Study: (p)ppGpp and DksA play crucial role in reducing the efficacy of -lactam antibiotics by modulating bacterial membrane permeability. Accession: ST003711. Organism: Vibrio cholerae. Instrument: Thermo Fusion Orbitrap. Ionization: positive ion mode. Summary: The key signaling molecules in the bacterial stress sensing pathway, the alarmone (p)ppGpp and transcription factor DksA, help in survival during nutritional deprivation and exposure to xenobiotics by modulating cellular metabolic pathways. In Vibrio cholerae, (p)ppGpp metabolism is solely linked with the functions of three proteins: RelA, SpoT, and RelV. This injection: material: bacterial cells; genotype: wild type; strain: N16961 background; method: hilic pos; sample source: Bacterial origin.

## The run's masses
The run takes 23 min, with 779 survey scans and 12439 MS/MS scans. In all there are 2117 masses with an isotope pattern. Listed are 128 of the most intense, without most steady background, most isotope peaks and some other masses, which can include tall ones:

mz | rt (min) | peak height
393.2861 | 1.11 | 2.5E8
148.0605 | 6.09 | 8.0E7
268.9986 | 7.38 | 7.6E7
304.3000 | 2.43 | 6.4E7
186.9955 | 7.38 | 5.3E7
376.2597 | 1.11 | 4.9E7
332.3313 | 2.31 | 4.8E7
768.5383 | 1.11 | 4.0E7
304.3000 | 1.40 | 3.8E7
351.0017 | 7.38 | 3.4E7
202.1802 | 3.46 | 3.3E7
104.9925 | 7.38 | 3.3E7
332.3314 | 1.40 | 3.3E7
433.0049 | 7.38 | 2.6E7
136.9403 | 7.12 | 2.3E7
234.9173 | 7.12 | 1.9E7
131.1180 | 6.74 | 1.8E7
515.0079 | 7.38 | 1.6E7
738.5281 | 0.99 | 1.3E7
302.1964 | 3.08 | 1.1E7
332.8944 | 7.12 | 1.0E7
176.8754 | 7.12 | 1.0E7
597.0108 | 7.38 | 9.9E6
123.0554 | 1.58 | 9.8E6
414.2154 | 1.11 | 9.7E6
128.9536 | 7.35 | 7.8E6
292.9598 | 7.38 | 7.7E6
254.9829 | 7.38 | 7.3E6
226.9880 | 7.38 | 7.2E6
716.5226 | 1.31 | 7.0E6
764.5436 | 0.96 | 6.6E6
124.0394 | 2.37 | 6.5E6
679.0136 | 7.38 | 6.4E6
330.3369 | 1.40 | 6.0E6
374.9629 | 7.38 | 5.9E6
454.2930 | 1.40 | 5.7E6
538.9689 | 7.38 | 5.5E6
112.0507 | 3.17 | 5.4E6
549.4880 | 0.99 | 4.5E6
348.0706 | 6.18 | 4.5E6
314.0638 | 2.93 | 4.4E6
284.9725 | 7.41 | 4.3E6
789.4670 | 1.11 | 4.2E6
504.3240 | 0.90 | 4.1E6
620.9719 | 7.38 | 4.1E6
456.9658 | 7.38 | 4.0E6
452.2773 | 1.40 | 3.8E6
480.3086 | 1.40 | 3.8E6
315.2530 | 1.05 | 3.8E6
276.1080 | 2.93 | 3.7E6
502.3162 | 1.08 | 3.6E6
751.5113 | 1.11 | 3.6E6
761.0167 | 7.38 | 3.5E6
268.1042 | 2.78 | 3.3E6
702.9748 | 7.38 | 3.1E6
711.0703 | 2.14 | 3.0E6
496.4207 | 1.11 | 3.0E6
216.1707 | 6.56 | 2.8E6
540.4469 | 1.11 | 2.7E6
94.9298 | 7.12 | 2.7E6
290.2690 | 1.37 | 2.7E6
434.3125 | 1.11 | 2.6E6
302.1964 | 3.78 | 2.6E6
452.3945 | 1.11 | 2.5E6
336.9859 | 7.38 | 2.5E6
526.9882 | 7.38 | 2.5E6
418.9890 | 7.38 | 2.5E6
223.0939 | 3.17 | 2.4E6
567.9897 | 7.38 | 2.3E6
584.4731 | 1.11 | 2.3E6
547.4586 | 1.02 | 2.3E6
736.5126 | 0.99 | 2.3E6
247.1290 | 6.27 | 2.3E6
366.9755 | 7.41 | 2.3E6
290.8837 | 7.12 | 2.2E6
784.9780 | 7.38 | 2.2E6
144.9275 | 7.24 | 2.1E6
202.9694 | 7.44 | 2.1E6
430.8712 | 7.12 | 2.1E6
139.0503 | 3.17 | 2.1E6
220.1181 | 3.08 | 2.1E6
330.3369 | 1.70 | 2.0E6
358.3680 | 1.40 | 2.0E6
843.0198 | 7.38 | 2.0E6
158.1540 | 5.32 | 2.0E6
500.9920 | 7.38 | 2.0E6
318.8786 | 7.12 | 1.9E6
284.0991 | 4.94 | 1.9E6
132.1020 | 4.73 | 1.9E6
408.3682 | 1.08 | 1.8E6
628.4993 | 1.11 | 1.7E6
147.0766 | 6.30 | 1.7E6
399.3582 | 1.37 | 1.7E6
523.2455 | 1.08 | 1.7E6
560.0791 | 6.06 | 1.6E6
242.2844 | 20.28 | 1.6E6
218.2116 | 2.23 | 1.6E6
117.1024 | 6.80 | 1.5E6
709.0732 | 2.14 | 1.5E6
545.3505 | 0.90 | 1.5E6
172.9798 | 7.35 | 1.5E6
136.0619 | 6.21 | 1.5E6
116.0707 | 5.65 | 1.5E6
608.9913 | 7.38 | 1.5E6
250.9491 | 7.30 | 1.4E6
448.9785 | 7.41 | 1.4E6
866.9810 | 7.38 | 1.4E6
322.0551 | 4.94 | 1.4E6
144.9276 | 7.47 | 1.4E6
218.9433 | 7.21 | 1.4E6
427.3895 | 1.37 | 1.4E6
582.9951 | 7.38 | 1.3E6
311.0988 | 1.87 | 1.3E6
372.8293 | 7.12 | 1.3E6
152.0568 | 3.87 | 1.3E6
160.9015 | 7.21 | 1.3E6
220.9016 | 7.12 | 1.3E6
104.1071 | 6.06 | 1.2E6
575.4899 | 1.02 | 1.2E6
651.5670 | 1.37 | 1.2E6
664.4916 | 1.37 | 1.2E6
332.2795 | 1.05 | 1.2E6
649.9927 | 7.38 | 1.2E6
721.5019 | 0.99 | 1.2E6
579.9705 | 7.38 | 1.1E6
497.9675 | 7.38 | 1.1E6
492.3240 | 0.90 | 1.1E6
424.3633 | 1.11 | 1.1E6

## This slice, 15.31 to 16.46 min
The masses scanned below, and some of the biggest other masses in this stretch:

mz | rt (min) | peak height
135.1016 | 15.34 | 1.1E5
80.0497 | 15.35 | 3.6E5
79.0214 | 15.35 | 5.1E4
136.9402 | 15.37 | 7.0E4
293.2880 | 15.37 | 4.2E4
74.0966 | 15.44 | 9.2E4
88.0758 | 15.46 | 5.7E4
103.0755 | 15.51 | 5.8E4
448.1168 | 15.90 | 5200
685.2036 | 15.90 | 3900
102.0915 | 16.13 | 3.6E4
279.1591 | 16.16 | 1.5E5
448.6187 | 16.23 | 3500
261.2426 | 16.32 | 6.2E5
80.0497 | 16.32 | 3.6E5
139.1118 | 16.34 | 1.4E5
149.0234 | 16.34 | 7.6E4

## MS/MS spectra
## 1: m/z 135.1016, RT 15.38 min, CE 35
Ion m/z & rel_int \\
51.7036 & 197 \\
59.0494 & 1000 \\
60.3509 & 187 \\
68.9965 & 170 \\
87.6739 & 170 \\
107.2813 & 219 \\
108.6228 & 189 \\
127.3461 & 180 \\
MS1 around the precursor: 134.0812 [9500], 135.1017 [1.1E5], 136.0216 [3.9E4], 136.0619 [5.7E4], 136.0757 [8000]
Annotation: Ion C6H15O3+, likely [M+H]+ of C6H14O3; structure open.

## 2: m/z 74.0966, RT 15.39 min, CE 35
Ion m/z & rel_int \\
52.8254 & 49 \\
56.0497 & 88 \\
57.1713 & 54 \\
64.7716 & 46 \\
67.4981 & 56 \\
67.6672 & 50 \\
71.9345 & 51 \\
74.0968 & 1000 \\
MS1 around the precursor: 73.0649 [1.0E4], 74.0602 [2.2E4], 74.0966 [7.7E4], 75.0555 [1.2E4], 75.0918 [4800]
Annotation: Ion formula C4H12N+; adduct and structure open. A better scan would help confirm this.

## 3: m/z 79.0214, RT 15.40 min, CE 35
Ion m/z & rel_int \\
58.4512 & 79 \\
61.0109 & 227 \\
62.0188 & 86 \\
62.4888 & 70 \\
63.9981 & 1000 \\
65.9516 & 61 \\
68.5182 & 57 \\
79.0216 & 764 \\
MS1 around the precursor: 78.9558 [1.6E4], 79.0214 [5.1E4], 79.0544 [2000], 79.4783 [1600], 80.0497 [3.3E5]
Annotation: Tentatively Dimethyl sulfoxide, C[S+](C)[O-] (C2H6OS, [M+H]+). (p = 0.69).
Peaks:
- 61.0109 C2H5S+ loss of H2O
- 79.0216 C2H7OS+ (precursor)
Structure candidates for C2H6OS [M+H]+, most likely first:
- Dimethyl sulfoxide, C[S+](C)[O-], p=69%
- none of these, p=31%

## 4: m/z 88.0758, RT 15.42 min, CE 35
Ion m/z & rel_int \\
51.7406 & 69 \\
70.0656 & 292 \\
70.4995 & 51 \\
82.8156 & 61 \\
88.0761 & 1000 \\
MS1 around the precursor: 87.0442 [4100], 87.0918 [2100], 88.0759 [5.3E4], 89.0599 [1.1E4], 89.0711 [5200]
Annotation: Ion C4H10NO+, likely [M+H]+ of C4H9NO; structure open. A better scan would help confirm this. (p = 0.91).
Peaks:
- 70.0656 C4H8N+ loss of H2O
- 88.0761 C4H10NO+ (precursor)

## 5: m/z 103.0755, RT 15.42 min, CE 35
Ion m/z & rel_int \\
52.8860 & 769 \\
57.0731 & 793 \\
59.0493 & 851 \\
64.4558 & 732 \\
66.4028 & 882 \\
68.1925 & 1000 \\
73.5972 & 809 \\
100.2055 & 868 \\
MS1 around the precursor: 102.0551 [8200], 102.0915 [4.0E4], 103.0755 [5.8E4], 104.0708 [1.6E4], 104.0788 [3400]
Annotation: Ion formula C5H11O2+; adduct and structure open. May be an in-source fragment. Some main peaks are unassigned, so the spectrum may be mixed.

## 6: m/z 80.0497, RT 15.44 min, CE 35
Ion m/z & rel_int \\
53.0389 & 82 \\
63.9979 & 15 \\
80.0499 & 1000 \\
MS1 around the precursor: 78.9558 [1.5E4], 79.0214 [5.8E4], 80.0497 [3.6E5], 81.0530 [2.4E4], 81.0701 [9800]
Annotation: Ion formula probably C5H6N+. (p = 0.87).
Peaks:
- 53.0389 C4H5+ loss of HCN
- 80.0499 C5H6N+ (precursor)

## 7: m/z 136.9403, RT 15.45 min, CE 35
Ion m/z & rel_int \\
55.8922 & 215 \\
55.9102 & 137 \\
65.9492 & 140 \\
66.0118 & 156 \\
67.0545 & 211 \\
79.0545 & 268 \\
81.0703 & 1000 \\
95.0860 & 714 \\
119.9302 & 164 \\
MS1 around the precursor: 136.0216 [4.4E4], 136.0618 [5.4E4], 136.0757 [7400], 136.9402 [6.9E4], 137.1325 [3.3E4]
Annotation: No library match. Formula: undetermined.

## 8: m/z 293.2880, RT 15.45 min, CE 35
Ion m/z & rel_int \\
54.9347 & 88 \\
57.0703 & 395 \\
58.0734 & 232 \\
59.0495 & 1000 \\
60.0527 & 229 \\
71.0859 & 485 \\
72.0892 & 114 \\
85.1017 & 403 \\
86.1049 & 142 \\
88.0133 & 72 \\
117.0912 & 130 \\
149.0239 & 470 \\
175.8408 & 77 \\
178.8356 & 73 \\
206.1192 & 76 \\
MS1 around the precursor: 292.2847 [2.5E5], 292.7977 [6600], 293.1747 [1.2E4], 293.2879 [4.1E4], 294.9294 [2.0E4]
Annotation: Ion C16H38NO3+, likely [M+NH4]+ of C16H34O3; structure open. The selected precursor is its M+1 isotope peak. (p = 0.89)

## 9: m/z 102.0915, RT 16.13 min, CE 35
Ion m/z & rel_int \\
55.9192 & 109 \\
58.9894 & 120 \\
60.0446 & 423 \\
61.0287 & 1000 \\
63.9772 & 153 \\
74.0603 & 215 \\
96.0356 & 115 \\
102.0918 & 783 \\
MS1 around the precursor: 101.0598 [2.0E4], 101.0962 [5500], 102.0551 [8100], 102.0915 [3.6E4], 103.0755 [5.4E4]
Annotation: Ion formula probably C5H12NO+. This spectrum alone may not be enough to confirm it.

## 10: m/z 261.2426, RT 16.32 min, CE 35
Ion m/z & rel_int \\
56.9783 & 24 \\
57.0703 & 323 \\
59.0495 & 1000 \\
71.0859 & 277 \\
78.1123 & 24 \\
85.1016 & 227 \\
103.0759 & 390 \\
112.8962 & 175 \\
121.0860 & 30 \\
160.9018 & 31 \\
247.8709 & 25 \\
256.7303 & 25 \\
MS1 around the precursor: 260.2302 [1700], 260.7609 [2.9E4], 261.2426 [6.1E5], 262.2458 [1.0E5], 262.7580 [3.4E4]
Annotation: Ion C15H33O3+, likely [M+H]+ of C15H32O3; structure open. (p = 0.97).
Peaks:
- 57.0703 C4H9+
- 59.0495 C3H7O+
- 71.0859 C5H11+
- 85.1016 C6H13+
- 103.0759 C5H11O2+
Structure candidates for C15H32O3 [M+H]+, most likely first:
- 1-[2-(2-methoxyethoxy)ethoxy]decane, CCCCCCCCCCOCCOCCOC, p=45%
- none of these, p=55%

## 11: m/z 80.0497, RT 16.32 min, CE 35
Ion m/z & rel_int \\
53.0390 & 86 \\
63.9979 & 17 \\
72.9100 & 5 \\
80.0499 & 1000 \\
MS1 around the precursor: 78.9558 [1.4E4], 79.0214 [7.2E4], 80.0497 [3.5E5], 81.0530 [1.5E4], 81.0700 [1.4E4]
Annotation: Ion formula C5H6N+; adduct and structure open. May be an in-source fragment. (p = 0.95).
Peaks:
- 53.0390 C4H5+ loss of HCN
- 80.0499 C5H6N+ (precursor)

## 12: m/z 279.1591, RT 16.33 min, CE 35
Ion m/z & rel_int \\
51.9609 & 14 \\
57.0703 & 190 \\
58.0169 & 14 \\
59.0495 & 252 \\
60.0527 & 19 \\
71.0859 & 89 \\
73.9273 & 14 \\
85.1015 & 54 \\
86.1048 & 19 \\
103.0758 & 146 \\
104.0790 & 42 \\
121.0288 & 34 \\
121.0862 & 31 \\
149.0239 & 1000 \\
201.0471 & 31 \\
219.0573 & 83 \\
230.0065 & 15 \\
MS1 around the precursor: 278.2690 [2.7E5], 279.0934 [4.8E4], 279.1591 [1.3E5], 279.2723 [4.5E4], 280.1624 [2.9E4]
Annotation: Ion C16H23O4+, likely [M+H]+ of C16H22O4; structure open. (p = 0.87). Likely class: Benzene and substituted derivatives.
Peaks:
- 57.0703 C4H9+
- 59.0495 C3H7O+
- 71.0859 C5H11+
- 85.1015 C6H13+
- 103.0758 C5H11O2+
- 149.0239 C8H5O3+
Structure candidates for C16H22O4 [M+H]+, most likely first:
- Octyl hydrogen phthalate, CCCCCCCCOC(=O)c1ccccc1C(=O)O, p=20%
- Dibutyl phthalate, CCCCOC(=O)c1ccccc1C(=O)OCCCC, p=7%
- Diisobutyl phthalate, CC(C)COC(=O)c1ccccc1C(=O)OCC(C)C, p=6%
- none of these, p=67%

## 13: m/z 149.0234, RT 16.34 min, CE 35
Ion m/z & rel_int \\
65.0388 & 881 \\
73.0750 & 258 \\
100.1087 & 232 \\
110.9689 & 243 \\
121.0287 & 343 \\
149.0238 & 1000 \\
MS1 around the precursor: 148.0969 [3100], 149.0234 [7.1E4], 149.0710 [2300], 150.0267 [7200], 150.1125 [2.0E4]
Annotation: Ion formula C8H5O3+; adduct and structure open. (p = 1.00).
Peaks:
- 65.0388 C5H5+ loss of C3O3
- 121.0287 C7H5O2+ loss of CO
- 149.0238 C8H5O3+ (precursor)

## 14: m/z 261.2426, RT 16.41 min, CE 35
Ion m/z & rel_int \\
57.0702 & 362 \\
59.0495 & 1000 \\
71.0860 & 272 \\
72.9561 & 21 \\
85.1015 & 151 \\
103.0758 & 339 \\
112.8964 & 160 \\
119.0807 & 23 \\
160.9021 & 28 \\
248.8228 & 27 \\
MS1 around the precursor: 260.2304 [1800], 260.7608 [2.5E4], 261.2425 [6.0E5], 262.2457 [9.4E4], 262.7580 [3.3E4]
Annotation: Ion C15H33O3+, likely [M+H]+ of C15H32O3; structure open. (p = 0.97). Likely class: Organooxygen compounds.
Peaks:
- 57.0702 C4H9+
- 59.0495 C3H7O+
- 71.0860 C5H11+
- 85.1015 C6H13+
- 103.0758 C5H11O2+
Structure candidates for C15H32O3 [M+H]+, most likely first:
- 1-[2-(2-methoxyethoxy)ethoxy]decane, CCCCCCCCCCOCCOCCOC, p=45%
- none of these, p=55%

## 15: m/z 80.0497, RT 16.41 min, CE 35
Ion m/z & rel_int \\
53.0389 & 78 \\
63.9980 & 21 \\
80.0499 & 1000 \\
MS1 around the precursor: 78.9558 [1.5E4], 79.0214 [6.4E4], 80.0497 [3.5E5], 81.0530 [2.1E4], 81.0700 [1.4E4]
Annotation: Ion formula C5H6N+; adduct and structure open. (p = 1.00).
Peaks:
- 53.0389 C4H5+ loss of HCN
- 80.0499 C5H6N+ (precursor)

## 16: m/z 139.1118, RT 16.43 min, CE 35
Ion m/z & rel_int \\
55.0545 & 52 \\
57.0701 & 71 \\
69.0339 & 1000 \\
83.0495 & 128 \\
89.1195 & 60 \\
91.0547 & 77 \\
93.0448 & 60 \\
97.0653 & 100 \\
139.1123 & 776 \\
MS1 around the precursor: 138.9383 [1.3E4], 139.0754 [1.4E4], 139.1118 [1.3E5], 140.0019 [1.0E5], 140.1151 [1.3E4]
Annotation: Ion formula C9H15O+; adduct and structure open. (p = 1.00).
Peaks:
- 55.0545 C4H7+ loss of C5H8O
- 57.0701 C4H9+ loss of C5H6O
- 69.0339 C4H5O+ loss of C5H10
- 83.0495 C5H7O+ loss of C4H8
- 91.0547 C7H7+
- 97.0653 C6H9O+ loss of C3H6
- 139.1123 C9H15O+ (precursor)

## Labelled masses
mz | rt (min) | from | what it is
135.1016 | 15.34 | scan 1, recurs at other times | probably C6H14O3 [M+H]+ (perhaps background, or a peak's tail)
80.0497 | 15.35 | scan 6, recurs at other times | tentatively C5H6N+ (perhaps background, or a peak's tail)
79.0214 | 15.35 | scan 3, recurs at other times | tentatively Dimethyl sulfoxide, C2H6OS [M+H]+, usually a lab contaminant (perhaps background, or a peak's tail)
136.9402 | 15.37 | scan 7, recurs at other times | unknown (perhaps background, or a peak's tail)
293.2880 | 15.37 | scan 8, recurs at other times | perhaps an isotope peak of C16H38NO3+ (perhaps background, or a peak's tail)
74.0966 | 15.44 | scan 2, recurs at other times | probably C4H12N+ (perhaps background, or a peak's tail)
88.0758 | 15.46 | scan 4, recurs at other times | probably C4H9NO [M+H]+ (perhaps background, or a peak's tail)
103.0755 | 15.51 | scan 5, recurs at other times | probably C5H11O2+ (the spectrum may be mixed) (perhaps background, or a peak's tail)
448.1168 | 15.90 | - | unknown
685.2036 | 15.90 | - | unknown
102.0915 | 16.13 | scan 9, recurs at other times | tentatively C5H12NO+ (perhaps background, or a peak's tail)
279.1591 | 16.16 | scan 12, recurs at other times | probably C16H22O4 [M+H]+ (perhaps background, or a peak's tail)
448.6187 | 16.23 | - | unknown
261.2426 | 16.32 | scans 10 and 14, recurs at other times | probably C15H32O3 [M+H]+ (perhaps background, or a peak's tail)
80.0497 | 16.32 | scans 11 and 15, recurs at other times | C5H6N+ (perhaps background, or a peak's tail)
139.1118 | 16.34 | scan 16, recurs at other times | C9H15O+ (perhaps background, or a peak's tail)
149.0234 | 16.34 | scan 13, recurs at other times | C8H5O3+ (perhaps background, or a peak's tail)